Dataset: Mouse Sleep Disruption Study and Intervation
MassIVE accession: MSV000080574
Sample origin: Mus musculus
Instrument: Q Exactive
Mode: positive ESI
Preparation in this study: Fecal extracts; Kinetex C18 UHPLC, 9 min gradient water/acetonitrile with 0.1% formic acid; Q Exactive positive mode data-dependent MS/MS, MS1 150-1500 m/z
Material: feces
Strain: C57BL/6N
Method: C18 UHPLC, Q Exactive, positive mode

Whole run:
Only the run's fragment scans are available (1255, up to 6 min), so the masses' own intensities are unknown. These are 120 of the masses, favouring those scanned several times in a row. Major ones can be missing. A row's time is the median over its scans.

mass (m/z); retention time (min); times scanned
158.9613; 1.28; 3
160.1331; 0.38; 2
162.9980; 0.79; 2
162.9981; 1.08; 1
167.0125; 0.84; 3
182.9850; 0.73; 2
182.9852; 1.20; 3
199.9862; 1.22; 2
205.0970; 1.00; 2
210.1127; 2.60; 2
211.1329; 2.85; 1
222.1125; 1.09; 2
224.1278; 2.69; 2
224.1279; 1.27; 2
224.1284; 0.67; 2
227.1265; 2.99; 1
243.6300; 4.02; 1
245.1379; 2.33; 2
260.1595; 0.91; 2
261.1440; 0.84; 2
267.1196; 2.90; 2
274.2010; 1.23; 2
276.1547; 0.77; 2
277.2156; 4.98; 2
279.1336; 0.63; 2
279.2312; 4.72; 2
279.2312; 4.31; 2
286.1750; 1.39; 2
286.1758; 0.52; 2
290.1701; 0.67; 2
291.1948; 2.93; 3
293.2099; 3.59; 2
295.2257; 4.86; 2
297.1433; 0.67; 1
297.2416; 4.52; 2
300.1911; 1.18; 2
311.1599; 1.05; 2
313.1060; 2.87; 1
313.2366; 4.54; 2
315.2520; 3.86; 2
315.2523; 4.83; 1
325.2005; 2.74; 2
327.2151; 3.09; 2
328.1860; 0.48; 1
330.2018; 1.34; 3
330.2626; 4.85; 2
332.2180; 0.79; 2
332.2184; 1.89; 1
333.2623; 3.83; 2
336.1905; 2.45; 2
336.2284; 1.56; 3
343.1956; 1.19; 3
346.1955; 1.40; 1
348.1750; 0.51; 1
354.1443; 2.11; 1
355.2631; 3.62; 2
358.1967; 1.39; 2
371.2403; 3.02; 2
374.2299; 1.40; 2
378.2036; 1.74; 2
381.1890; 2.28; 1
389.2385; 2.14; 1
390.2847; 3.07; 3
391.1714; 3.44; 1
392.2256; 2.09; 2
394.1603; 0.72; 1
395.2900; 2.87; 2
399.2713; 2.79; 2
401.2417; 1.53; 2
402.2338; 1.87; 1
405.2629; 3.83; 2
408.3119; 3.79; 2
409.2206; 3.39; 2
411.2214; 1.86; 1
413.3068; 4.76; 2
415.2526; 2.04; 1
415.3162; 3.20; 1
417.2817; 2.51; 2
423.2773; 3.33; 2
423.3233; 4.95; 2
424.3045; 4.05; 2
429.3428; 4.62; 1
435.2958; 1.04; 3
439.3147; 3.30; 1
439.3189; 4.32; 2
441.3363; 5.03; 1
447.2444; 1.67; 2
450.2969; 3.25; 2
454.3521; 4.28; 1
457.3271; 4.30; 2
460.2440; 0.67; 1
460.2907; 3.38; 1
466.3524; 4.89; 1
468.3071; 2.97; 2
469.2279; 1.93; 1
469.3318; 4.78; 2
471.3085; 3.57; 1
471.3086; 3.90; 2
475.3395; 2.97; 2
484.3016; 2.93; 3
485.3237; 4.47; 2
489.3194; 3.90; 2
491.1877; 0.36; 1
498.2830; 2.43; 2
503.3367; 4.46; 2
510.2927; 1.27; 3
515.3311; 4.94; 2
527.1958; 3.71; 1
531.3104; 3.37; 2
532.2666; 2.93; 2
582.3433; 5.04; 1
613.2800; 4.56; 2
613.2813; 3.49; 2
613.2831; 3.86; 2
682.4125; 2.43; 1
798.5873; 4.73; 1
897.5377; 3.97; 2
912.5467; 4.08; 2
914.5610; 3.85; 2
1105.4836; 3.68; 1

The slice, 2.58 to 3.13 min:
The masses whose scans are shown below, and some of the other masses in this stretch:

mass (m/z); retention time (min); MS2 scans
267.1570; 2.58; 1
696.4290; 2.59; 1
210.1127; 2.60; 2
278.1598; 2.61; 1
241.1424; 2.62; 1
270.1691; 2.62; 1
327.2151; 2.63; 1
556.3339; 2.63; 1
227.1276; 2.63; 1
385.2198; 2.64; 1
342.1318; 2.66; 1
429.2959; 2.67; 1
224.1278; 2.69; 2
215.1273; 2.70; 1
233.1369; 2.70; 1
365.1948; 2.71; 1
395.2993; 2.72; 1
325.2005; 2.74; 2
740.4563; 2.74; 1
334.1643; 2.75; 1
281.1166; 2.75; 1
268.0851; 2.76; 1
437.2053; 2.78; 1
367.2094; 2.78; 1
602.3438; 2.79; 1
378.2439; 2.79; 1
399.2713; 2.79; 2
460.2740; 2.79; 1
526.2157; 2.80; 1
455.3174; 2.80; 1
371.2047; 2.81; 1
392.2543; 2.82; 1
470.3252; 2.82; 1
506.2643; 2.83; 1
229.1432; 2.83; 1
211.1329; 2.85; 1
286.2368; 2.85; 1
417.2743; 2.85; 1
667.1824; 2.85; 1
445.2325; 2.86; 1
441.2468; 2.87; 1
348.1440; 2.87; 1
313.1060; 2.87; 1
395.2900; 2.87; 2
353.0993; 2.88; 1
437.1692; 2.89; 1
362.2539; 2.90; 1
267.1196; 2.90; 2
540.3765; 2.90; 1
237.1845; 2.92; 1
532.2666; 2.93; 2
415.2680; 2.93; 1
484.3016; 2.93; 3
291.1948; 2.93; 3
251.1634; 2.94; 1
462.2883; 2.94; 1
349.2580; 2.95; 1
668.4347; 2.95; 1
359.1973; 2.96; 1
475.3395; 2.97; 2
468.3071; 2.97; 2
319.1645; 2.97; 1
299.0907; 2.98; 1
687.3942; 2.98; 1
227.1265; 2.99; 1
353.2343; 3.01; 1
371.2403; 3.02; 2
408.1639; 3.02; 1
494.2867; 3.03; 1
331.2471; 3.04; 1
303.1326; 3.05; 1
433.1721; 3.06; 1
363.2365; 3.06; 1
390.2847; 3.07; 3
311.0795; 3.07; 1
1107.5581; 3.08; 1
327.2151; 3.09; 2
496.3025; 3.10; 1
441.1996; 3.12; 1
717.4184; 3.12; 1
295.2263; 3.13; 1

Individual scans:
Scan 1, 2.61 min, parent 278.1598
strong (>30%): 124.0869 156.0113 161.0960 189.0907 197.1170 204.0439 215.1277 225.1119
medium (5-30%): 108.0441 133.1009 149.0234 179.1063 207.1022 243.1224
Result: C12H24NO6+; most likely C12H20O6 as [M+NH4]+. No structure assigned. Estimated probability 0.93.
Peak formulas, by exact mass:
m/z 243.1224 C12H19O5+ (loss of H2O + NH3)
m/z 225.1119 C12H17O4+ (loss of 2 H2O + NH3)
m/z 215.1277 C11H19O4+ (loss of CH5NO2)
m/z 207.1022 C12H15O3+
m/z 197.1170 C11H17O3+
m/z 189.0907 C12H13O2+
m/z 179.1063 C11H15O2+
m/z 161.0960 C11H13O+
m/z 149.0234 C8H5O3+
m/z 133.1009 C10H13+
Ranked candidates for C12H20O6 [M+NH4]+:
O=C(O)CCCCCCCC(=O)CC(O)C(=O)O (in silico) (0.14)
8-[(2S,4S)-2,4-dihydroxy-3-oxooxolan-2-yl]octanoic acid, O=C(O)CCCCCCCC1(O)OCC(O)C1=O (0.09)
not listed (0.77)

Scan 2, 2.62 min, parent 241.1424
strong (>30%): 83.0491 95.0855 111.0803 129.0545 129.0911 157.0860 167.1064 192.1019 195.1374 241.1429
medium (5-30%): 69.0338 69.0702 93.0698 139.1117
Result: C13H21O4+; most likely C13H20O4 as [M+H]+. No structure assigned. Estimated probability 0.87.
Peak formulas, by exact mass:
m/z 241.1429 C13H21O4+ precursor
m/z 195.1374 C12H19O2+ (loss of CH2O2)
m/z 167.1064 C10H15O2+ (loss of C3H6O2)
m/z 157.0860 C8H13O3+ (loss of C5H8O)
m/z 139.1117 C9H15O+ (loss of C4H6O3)
m/z 129.0911 C7H13O2+ (loss of C6H8O2)
m/z 129.0545 C6H9O3+ (loss of C7H12O)
m/z 111.0803 C7H11O+ (loss of C6H10O3)
m/z 95.0855 C7H11+ (loss of C6H10O4)
m/z 93.0698 C7H9+ (loss of C6H12O4)
m/z 83.0491 C5H7O+ (loss of C8H14O3)
m/z 69.0702 C5H9+ (loss of C8H12O4)
m/z 69.0338 C4H5O+ (loss of C9H16O3)

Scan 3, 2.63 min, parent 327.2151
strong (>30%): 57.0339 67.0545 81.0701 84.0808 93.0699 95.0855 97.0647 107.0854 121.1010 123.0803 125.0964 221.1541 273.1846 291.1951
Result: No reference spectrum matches. No confident formula. Mass differences fit 2 H2O to 291.1951, 3 H2O to 273.1846. By mass alone: 125.0964 C8H13O+, 107.0854 C8H11+, 95.0855 C7H11+, 93.0699 C7H9+, 84.0808 C5H10N+, 81.0701 C6H9+, 67.0545 C5H7+, 57.0339 C3H5O+. Commonly read as 84.0808 (lysine or pipecolate immonium), though other structures fit.

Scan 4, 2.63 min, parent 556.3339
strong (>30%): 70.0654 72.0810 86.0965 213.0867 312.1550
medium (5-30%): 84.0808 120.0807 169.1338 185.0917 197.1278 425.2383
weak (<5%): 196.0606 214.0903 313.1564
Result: C26H46N5O8+; most likely C26H45N5O8 as [M+H]+. No structure assigned. Estimated probability 0.97.
Peak formulas, by exact mass:
m/z 425.2383 C20H33N4O6+ (loss of C6H13NO2)
m/z 312.1550 C14H22N3O5+
m/z 213.0867 C9H13N2O4+
m/z 197.1278 C10H17N2O2+
m/z 185.0917 C8H13N2O3+
m/z 169.1338 C9H17N2O+
m/z 120.0807 C8H10N+
m/z 86.0965 C5H12N+
m/z 84.0808 C5H10N+
m/z 72.0810 C4H10N+
m/z 70.0654 C4H8N+

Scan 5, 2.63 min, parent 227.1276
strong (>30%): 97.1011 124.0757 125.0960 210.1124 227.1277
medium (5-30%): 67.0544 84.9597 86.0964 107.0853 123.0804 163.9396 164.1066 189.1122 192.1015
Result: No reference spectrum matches. No confident formula. By mass alone: 107.0853 C8H11+, 97.1011 C7H13+, 86.0964 C5H12N+, 67.0544 C5H7+. Commonly read as 86.0964 (leucine or isoleucine immonium), though other structures fit.

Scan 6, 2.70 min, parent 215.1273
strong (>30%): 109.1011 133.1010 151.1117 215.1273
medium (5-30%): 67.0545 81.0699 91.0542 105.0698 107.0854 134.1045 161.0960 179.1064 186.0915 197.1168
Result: The ion is C11H19O4+. Estimated probability 1.00.
Peak formulas, by exact mass:
m/z 215.1273 C11H19O4+ precursor
m/z 197.1168 C11H17O3+ (loss of H2O)
m/z 179.1064 C11H15O2+ (loss of 2 H2O)
m/z 161.0960 C11H13O+ (loss of 3 H2O)
m/z 151.1117 C10H15O+ (loss of CH2O2 + H2O)
m/z 133.1010 C10H13+
m/z 109.1011 C8H13+ (loss of C3H6O4)
m/z 107.0854 C8H11+ (loss of C3H8O4)
m/z 105.0698 C8H9+
m/z 91.0542 C7H7+
m/z 81.0699 C6H9+ (loss of C5H10O4)
m/z 67.0545 C5H7+ (loss of C6H12O4)

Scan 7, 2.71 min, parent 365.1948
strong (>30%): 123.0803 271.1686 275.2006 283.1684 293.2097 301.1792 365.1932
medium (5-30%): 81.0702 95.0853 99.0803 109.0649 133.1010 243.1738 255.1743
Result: C20H29O6+ fits the precursor's mass; [M+H]+ of C20H28O6. Structure not assigned.
Peak formulas, by exact mass:
m/z 365.1932 C20H29O6+ precursor
m/z 301.1792 C19H25O3+ (loss of CH2O2 + H2O)
m/z 293.2097 C18H29O3+ (loss of C2O3)
m/z 283.1684 C19H23O2+
m/z 275.2006 C18H27O2+ (loss of C2H2O4)
m/z 271.1686 C18H23O2+ (loss of C2H6O4)
m/z 255.1743 C18H23O+ (loss of C2H6O5)
m/z 243.1738 C17H23O+ (loss of C3H6O5)
m/z 133.1010 C10H13+
m/z 123.0803 C8H11O+
m/z 109.0649 C7H9O+
m/z 99.0803 C6H11O+
m/z 95.0853 C7H11+
m/z 81.0702 C6H9+

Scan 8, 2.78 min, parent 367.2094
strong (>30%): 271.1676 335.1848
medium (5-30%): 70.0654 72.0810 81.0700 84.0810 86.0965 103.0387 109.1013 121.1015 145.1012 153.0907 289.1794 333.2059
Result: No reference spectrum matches. No confident formula. Mass differences fit CH4O to 335.1848. By mass alone: 145.1012 C11H13+, 109.1013 C8H13+, 103.0387 C4H7O3+, 86.0965 C5H12N+, 84.0810 C5H10N+, 81.0700 C6H9+, 72.0810 C4H10N+, 70.0654 C4H8N+. Commonly read as 86.0965 (leucine or isoleucine immonium), 84.0810 (lysine or pipecolate immonium), 70.0654 (proline immonium), though other structures fit.

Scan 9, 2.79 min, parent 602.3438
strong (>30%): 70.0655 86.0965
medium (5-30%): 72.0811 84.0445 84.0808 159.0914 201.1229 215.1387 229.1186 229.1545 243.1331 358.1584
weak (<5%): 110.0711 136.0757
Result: Ion formula probably C27H48N5O10+. Estimated probability 0.59.
Peak formulas, by exact mass:
m/z 243.1331 C11H19N2O4+
m/z 229.1545 C11H21N2O3+
m/z 229.1186 C10H17N2O4+
m/z 215.1387 C10H19N2O3+
m/z 201.1229 C9H17N2O3+
m/z 159.0914 C10H11N2+
m/z 136.0757 C8H10NO+
m/z 110.0711 C5H8N3+
m/z 86.0965 C5H12N+
m/z 84.0808 C5H10N+
m/z 84.0445 C4H6NO+
m/z 72.0811 C4H10N+
m/z 70.0655 C4H8N+

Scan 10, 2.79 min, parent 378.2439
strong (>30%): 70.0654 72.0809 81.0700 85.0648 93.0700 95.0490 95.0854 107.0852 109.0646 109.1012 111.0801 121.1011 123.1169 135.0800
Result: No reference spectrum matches. Ranked ion formulas (unconfirmed): C25H32NO2+ 0.31. By mass alone: 123.1169 C9H15+, 109.1012 C8H13+, 107.0852 C8H11+, 95.0854 C7H11+, 93.0700 C7H9+, 81.0700 C6H9+, 72.0809 C4H10N+, 70.0654 C4H8N+. Commonly read as 70.0654 (proline immonium), though other structures fit.

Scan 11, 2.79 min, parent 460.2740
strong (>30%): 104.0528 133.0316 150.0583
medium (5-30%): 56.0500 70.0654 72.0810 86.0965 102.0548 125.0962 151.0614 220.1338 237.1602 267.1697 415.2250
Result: Ion formula probably C23H42NO6S+. This scan alone may not settle the call. Estimated probability 0.70.
Peak formulas, by exact mass:
m/z 220.1338 C13H18NO2+
m/z 150.0583 C5H12NO2S+
m/z 133.0316 C5H9O2S+
m/z 125.0962 C8H13O+
m/z 104.0528 C4H10NS+
m/z 102.0548 C4H8NO2+
m/z 86.0965 C5H12N+
m/z 72.0810 C4H10N+
m/z 70.0654 C4H8N+
m/z 56.0500 C3H6N+

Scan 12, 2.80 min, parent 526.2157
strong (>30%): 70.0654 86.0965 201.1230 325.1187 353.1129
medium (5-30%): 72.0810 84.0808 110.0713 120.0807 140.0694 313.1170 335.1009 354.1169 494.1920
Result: Ion formula probably C27H32N3O8+. Estimated probability 0.53.
Peak formulas, by exact mass:
m/z 494.1920 C26H28N3O7+ (loss of CH4O)
m/z 353.1129 C19H17N2O5+ (loss of C8H15NO3)
m/z 335.1009 C19H15N2O4+ (loss of C8H17NO4)
m/z 325.1187 C18H17N2O4+
m/z 313.1170 C17H17N2O4+
m/z 201.1230 C9H17N2O3+
m/z 120.0807 C8H10N+
m/z 110.0713 C5H8N3+
m/z 86.0965 C5H12N+
m/z 84.0808 C5H10N+
m/z 72.0810 C4H10N+
m/z 70.0654 C4H8N+

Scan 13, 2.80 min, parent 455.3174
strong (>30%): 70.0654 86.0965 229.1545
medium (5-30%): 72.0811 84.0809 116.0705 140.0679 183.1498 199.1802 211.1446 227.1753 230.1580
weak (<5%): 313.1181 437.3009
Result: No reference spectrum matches. No confident formula. By mass alone: 116.0705 C5H10NO2+, 86.0965 C5H12N+, 84.0809 C5H10N+, 72.0811 C4H10N+, 70.0654 C4H8N+. Commonly read as 86.0965 (leucine or isoleucine immonium), 84.0809 (lysine or pipecolate immonium), 70.0654 (proline immonium), though other structures fit.

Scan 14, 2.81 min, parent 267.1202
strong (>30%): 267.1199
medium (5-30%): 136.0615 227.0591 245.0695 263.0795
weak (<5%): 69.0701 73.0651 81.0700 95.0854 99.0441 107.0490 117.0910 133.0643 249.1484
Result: Ion formula probably C12H20NaO5+. Another ion of the same compound would help confirm this.

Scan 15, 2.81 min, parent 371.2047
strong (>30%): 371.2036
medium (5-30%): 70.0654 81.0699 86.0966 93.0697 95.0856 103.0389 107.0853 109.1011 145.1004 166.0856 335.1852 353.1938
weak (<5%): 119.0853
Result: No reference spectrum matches. No confident formula. Mass differences fit H2O to 353.1938, 2 H2O to 335.1852. By mass alone: 145.1004 C11H13+, 119.0853 C9H11+, 109.1011 C8H13+, 107.0853 C8H11+, 103.0389 C4H7O3+, 95.0856 C7H11+, 93.0697 C7H9+, 86.0966 C5H12N+, 81.0699 C6H9+, 70.0654 C4H8N+. Commonly read as 86.0966 (leucine or isoleucine immonium), 70.0654 (proline immonium), though other structures fit.

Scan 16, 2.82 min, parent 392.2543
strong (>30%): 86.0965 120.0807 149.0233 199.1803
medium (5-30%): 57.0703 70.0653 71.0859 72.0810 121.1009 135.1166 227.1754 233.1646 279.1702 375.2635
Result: [M+H]+ of C21H33N3O4; a weak lead is Leu-Ile-Phe, CCC(C)C(NC(=O)C(N)CC(C)C)C(=O)NC(Cc1ccccc1)C(=O)O or something close to it. Estimated probability 0.52. Likely class: Polypeptides.
Peak formulas, by exact mass:
m/z 279.1702 C15H23N2O3+ (loss of C6H11NO)
m/z 233.1646 C14H21N2O+ (loss of C7H13NO3)
m/z 227.1754 C12H23N2O2+ (loss of C9H11NO2)
m/z 199.1803 C11H23N2O+ (loss of C10H11NO3)
m/z 149.0233 C8H5O3+
m/z 135.1166 C10H15+
m/z 120.0807 C8H10N+
m/z 86.0965 C5H12N+
m/z 72.0810 C4H10N+
m/z 71.0859 C5H11+
m/z 70.0653 C4H8N+
m/z 57.0703 C4H9+

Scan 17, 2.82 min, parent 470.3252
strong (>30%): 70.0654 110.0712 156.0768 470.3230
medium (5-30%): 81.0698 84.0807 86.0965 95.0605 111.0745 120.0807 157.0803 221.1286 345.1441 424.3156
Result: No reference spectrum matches. No confident formula. By mass alone: 120.0807 C8H10N+, 95.0605 C5H7N2+, 86.0965 C5H12N+, 84.0807 C5H10N+, 81.0698 C6H9+, 70.0654 C4H8N+. Commonly read as 120.0807 (phenylalanine immonium), 86.0965 (leucine or isoleucine immonium), 84.0807 (lysine or pipecolate immonium), though other structures fit.

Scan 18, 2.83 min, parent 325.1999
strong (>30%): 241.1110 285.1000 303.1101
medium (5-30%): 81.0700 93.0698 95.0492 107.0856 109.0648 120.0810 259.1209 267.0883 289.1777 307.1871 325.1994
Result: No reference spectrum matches. No confident formula. Mass differences fit 2 H2O to 289.1777. By mass alone: 120.0810 C8H10N+, 107.0856 C8H11+, 93.0698 C7H9+, 81.0700 C6H9+. Commonly read as 120.0810 (phenylalanine immonium), though other structures fit.

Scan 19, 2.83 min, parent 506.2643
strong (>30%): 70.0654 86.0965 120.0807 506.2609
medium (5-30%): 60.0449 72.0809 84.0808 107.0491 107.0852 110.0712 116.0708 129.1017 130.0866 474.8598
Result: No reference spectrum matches. No confident formula. By mass alone: 130.0866 C6H12NO2+, 120.0807 C8H10N+, 116.0708 C5H10NO2+, 107.0852 C8H11+, 86.0965 C5H12N+, 84.0808 C5H10N+, 72.0809 C4H10N+, 70.0654 C4H8N+, 60.0449 C2H6NO+. Commonly read as 120.0807 (phenylalanine immonium), 86.0965 (leucine or isoleucine immonium), 84.0808 (lysine or pipecolate immonium), though other structures fit.

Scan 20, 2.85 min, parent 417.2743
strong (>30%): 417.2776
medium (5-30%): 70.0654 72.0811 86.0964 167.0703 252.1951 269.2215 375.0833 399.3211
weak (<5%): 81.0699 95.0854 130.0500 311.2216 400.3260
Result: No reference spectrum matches. No confident formula. By mass alone: 130.0500 C5H8NO3+, 95.0854 C7H11+, 86.0964 C5H12N+, 81.0699 C6H9+, 72.0811 C4H10N+, 70.0654 C4H8N+. Commonly read as 86.0964 (leucine or isoleucine immonium), 70.0654 (proline immonium), though other structures fit.

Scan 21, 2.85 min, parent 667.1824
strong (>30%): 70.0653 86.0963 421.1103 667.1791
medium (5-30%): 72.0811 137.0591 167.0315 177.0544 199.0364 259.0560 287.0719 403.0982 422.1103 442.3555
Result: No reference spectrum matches. No confident formula. By mass alone: 86.0963 C5H12N+, 72.0811 C4H10N+, 70.0653 C4H8N+. Commonly read as 86.0963 (leucine or isoleucine immonium), 70.0653 (proline immonium), though other structures fit.

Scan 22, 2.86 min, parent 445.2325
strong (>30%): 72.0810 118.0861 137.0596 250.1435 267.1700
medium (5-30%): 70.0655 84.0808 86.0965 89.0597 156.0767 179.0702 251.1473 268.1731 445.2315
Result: Tentatively JBIR-94, COc1cc(CCC(=O)NCCCCNC(=O)CCc2ccc(O)c(OC)c2)ccc1O (C24H32N2O6, [M+H]+). Estimated probability 0.66. Likely class: Phenols.
Peak formulas, by exact mass:
m/z 445.2315 C24H33N2O6+ precursor
m/z 267.1700 C14H23N2O3+ (loss of C10H10O3)
m/z 250.1435 C14H20NO3+ (loss of C10H13NO3)
m/z 179.0702 C10H11O3+
m/z 137.0596 C8H9O2+
m/z 118.0861 C5H12NO2+
m/z 86.0965 C5H12N+
m/z 84.0808 C5H10N+
m/z 72.0810 C4H10N+
m/z 70.0655 C4H8N+
Ranked candidates for C24H32N2O6 [M+H]+:
JBIR-94, COc1cc(CCC(=O)NCCCCNC(=O)CCc2ccc(O)c(OC)c2)ccc1O (0.66)
not listed (0.34)

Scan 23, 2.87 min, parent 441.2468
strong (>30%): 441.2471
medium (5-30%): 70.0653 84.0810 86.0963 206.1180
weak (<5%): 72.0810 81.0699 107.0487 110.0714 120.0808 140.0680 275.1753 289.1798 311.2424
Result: Ion formula probably C24H33N4O4+. This scan alone may not settle the call. Estimated probability 0.72.
Peak formulas, by exact mass:
m/z 441.2471 C24H33N4O4+ precursor
m/z 289.1798 C18H25O3+ (loss of C6H8N4O)
m/z 275.1753 C16H23N2O2+ (loss of C8H10N2O2)
m/z 206.1180 C12H16NO2+
m/z 120.0808 C8H10N+
m/z 110.0714 C5H8N3+
m/z 107.0487 C7H7O+
m/z 86.0963 C5H12N+
m/z 84.0810 C5H10N+
m/z 81.0699 C6H9+
m/z 72.0810 C4H10N+
m/z 70.0653 C4H8N+

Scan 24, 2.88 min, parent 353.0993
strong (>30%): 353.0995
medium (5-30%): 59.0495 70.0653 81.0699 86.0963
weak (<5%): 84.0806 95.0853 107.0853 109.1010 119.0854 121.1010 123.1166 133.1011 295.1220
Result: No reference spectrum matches. No confident formula. By mass alone: 133.1011 C10H13+, 123.1166 C9H15+, 119.0854 C9H11+, 109.1010 C8H13+, 107.0853 C8H11+, 95.0853 C7H11+, 86.0963 C5H12N+, 84.0806 C5H10N+, 81.0699 C6H9+, 70.0653 C4H8N+, 59.0495 C3H7O+. Commonly read as 86.0963 (leucine or isoleucine immonium), 84.0806 (lysine or pipecolate immonium), 70.0653 (proline immonium), though other structures fit.

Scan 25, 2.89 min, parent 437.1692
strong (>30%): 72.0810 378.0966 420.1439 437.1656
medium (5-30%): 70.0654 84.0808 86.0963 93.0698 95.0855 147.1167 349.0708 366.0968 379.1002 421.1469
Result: Ion formula probably C24H25N2O6+. This scan alone may not settle the call. Estimated probability 0.79.
Peak formulas, by exact mass:
m/z 437.1656 C24H25N2O6+ precursor
m/z 420.1439 C24H22NO6+ (loss of NH3)
m/z 378.0966 C21H16NO6+ (loss of C3H9N)
m/z 366.0968 C20H16NO6+ (loss of C4H9N)
m/z 349.0708 C20H13O6+ (loss of C4H12N2)
m/z 147.1167 C11H15+
m/z 95.0855 C7H11+
m/z 93.0698 C7H9+
m/z 86.0963 C5H12N+
m/z 84.0808 C5H10N+
m/z 72.0810 C4H10N+
m/z 70.0654 C4H8N+

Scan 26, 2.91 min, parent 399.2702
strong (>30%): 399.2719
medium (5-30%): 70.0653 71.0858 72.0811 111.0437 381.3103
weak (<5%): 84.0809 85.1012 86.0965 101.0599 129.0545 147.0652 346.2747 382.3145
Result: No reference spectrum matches. No confident formula. By mass alone: 101.0599 C5H9O2+, 86.0965 C5H12N+, 85.1012 C6H13+, 84.0809 C5H10N+, 72.0811 C4H10N+, 71.0858 C5H11+, 70.0653 C4H8N+. Commonly read as 86.0965 (leucine or isoleucine immonium), 84.0809 (lysine or pipecolate immonium), 70.0653 (proline immonium), though other structures fit.

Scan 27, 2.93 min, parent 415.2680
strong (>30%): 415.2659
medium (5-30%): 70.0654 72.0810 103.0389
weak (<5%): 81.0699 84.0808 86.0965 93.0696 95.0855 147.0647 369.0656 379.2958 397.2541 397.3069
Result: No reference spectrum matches. No confident formula. By mass alone: 103.0389 C4H7O3+, 95.0855 C7H11+, 93.0696 C7H9+, 86.0965 C5H12N+, 84.0808 C5H10N+, 81.0699 C6H9+, 72.0810 C4H10N+, 70.0654 C4H8N+. Commonly read as 86.0965 (leucine or isoleucine immonium), 84.0808 (lysine or pipecolate immonium), 70.0654 (proline immonium), though other structures fit.

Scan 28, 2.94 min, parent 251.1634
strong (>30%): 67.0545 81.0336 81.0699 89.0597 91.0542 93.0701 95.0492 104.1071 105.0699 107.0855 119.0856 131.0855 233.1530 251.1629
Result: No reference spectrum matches. No confident formula. Mass differences fit H2O to 233.1530. By mass alone: 131.0855 C10H11+, 119.0856 C9H11+, 107.0855 C8H11+, 105.0699 C8H9+, 104.1071 C5H14NO+, 93.0701 C7H9+, 91.0542 C7H7+, 89.0597 C4H9O2+, 81.0699 C6H9+, 67.0545 C5H7+. Commonly read as 104.1071 (choline), 91.0542 (benzyl or tropylium), 89.0597 (polyethylene glycol unit), though other structures fit.

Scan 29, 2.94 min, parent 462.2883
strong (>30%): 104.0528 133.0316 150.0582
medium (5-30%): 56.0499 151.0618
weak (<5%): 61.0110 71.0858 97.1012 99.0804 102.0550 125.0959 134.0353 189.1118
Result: Ion formula probably C23H44NO6S+. Estimated probability 0.72.
Peak formulas, by exact mass:
m/z 189.1118 C9H17O4+
m/z 150.0582 C5H12NO2S+
m/z 133.0316 C5H9O2S+
m/z 125.0959 C8H13O+
m/z 104.0528 C4H10NS+
m/z 102.0550 C4H8NO2+
m/z 97.1012 C7H13+
m/z 56.0499 C3H6N+

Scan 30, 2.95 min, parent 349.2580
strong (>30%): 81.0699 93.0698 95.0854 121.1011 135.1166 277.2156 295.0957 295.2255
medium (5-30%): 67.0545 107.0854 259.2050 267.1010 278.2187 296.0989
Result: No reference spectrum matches. No confident formula. Mass differences fit 3 H2O to 295.2255. By mass alone: 135.1166 C10H15+, 107.0854 C8H11+, 95.0854 C7H11+, 93.0698 C7H9+, 81.0699 C6H9+, 67.0545 C5H7+.

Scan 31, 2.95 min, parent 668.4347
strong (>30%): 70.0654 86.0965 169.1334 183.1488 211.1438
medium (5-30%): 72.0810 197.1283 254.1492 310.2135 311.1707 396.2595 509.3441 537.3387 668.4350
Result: [M+H]+ of C32H57N7O8; a weak lead is CCC(C)C(N)C(=O)N1CCCC1C(=O)NC(C(=O)NCC(=O)NC(CC(C)C)C(=O)NC(C(=O)NCC(=O)O)C(C)CC)C(C)C or something close to it. Estimated probability 0.51.
Peak formulas, by exact mass:
m/z 668.4350 C32H58N7O8+ precursor
m/z 310.2135 C16H28N3O3+
m/z 254.1492 C12H20N3O3+
m/z 211.1438 C11H19N2O2+
m/z 197.1283 C10H17N2O2+
m/z 183.1488 C10H19N2O+
m/z 169.1334 C9H17N2O+
m/z 86.0965 C5H12N+
m/z 72.0810 C4H10N+
m/z 70.0654 C4H8N+

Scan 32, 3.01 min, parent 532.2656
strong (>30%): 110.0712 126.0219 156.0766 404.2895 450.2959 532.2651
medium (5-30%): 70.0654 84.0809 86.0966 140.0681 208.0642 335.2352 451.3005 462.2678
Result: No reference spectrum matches. No confident formula. By mass alone: 86.0966 C5H12N+, 84.0809 C5H10N+, 70.0654 C4H8N+. Commonly read as 86.0966 (leucine or isoleucine immonium), 84.0809 (lysine or pipecolate immonium), 70.0654 (proline immonium), though other structures fit.

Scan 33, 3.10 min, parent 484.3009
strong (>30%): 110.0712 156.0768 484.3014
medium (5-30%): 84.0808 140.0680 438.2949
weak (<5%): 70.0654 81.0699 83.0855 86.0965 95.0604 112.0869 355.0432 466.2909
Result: C24H42N3O7+; most likely C24H41N3O7 as [M+H]+. No structure assigned. Estimated probability 0.75. Likely class: Carboxylic acids and derivatives. This scan alone may not settle the call.
Peak formulas, by exact mass:
m/z 484.3014 C24H42N3O7+ precursor
m/z 466.2909 C24H40N3O6+ (loss of H2O)
m/z 438.2949 C23H40N3O5+ (loss of CH2O2)
m/z 156.0768 C6H10N3O2+
m/z 112.0869 C5H10N3+
m/z 110.0712 C5H8N3+
m/z 95.0604 C5H7N2+
m/z 86.0965 C5H12N+
m/z 84.0808 C5H10N+
m/z 83.0855 C6H11+
m/z 81.0699 C6H9+
m/z 70.0654 C4H8N+

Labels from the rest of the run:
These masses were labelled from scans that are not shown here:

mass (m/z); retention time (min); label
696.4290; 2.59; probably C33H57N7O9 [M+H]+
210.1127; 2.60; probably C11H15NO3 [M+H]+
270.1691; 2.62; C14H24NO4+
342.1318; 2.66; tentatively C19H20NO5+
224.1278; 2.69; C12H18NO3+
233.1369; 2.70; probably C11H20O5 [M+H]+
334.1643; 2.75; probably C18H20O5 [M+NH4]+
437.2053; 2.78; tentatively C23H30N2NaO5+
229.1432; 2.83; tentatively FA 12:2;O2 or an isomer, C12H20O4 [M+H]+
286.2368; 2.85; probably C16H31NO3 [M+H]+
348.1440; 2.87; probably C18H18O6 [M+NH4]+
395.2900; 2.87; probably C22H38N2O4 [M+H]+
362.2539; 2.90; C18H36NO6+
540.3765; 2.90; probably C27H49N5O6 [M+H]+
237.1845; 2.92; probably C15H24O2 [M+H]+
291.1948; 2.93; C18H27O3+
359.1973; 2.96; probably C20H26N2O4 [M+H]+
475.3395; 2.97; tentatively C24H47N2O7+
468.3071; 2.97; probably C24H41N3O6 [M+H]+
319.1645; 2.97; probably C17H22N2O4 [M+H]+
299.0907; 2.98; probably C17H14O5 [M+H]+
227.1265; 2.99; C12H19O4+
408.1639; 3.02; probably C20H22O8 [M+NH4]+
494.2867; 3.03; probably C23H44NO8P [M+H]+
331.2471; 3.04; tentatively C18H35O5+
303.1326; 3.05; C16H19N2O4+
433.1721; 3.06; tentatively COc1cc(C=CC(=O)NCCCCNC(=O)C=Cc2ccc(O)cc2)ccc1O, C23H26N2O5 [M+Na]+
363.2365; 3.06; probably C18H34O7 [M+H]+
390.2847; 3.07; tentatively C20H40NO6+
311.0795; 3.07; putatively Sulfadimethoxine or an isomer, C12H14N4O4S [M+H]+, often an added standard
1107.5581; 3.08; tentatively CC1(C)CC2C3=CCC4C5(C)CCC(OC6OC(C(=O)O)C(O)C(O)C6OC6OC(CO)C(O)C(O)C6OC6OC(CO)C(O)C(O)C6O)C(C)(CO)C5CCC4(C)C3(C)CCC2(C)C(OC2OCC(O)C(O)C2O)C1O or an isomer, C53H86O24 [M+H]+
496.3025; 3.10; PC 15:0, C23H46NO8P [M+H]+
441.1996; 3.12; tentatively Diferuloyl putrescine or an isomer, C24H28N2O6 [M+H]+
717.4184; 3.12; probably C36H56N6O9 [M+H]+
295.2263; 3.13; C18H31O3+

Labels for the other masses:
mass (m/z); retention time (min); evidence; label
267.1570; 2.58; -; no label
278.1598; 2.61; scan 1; probably C12H20O6 [M+NH4]+
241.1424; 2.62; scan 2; probably C13H20O4 [M+H]+
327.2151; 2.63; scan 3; no label
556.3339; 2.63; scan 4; probably C26H45N5O8 [M+H]+
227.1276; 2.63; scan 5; no label
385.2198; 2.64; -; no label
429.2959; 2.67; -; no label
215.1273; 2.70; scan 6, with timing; probably [M+H-H2O]+ of the molecule that gives 233.1369 (C11H20O5)
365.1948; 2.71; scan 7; probably C20H28O6 [M+H]+
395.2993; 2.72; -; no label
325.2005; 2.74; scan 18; no label
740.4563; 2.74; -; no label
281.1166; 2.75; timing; probably [M+H-2H2O]+ of the molecule that gives 334.1643 (C18H20O5)
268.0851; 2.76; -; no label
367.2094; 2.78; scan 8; no label
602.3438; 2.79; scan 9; tentatively C27H48N5O10+
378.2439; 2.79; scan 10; no label
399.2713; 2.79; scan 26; no label
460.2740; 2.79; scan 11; tentatively C23H42NO6S+
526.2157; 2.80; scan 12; tentatively C27H32N3O8+
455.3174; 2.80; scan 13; no label
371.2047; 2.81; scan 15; no label
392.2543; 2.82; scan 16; tentatively Leu-Ile-Phe or an isomer, C21H33N3O4 [M+H]+
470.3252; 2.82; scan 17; no label
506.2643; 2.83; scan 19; no label
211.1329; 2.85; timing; probably [M+H-H2O]+ of the molecule that gives 229.1432 (tentatively FA 12:2;O2 or an isomer)
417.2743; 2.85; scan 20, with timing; probably [M+Na]+ of the molecule that gives 395.2900 (C22H38N2O4)
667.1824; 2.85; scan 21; no label
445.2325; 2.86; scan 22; tentatively JBIR-94, C24H32N2O6 [M+H]+
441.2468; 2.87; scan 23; tentatively C24H33N4O4+
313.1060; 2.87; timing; probably [M+H-H2O]+ of the molecule that gives 348.1440 (C18H18O6)
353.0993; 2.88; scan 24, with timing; probably [M+Na]+ of the molecule that gives 348.1440 (C18H18O6)
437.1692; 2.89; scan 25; tentatively C24H25N2O6+
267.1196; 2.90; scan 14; tentatively C12H20NaO5+
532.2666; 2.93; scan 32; no label
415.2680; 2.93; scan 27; no label
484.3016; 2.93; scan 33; probably C24H41N3O7 [M+H]+
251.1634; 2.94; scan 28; no label
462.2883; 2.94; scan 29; tentatively C23H44NO6S+
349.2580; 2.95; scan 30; no label
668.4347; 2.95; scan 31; tentatively CCC(C)C(N)C(=O)N1CCCC1C(=O)NC(C(=O)NCC(=O)NC(CC(C)C)C(=O)NC(C(=O)NCC(=O)O)C(C)CC)C(C)C or an isomer, C32H57N7O8 [M+H]+
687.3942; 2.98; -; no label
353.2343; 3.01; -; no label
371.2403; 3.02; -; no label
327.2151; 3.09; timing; probably [M+H-2H2O]+ of the molecule that gives 363.2365 (C18H34O7)

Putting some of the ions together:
- At 2.70 min, 2 masses probably come from one molecule, C11H20O5: 233.1369 [M+H]+ and 215.1273 [M+H-H2O]+.
- At 2.75 min, 2 masses probably come from one molecule, C18H20O5: 334.1643 [M+NH4]+ and 281.1166 [M+H-2H2O]+.
- At 2.83 min, 2 masses probably come from one molecule, tentatively FA 12:2;O2 or an isomer (C12H20O4): 229.1432 [M+H]+ and 211.1329 [M+H-H2O]+.
- At 2.87 min, 3 masses probably come from one molecule, C18H18O6: 348.1440 [M+NH4]+, 353.0993 [M+Na]+ and 313.1060 [M+H-H2O]+.
- At 2.87 min, 2 masses probably come from one molecule, C22H38N2O4: 395.2900 [M+H]+ and 417.2743 [M+Na]+.
- At 3.06 min, 2 masses probably come from one molecule, C18H34O7: 363.2365 [M+H]+ and 327.2151 [M+H-2H2O]+.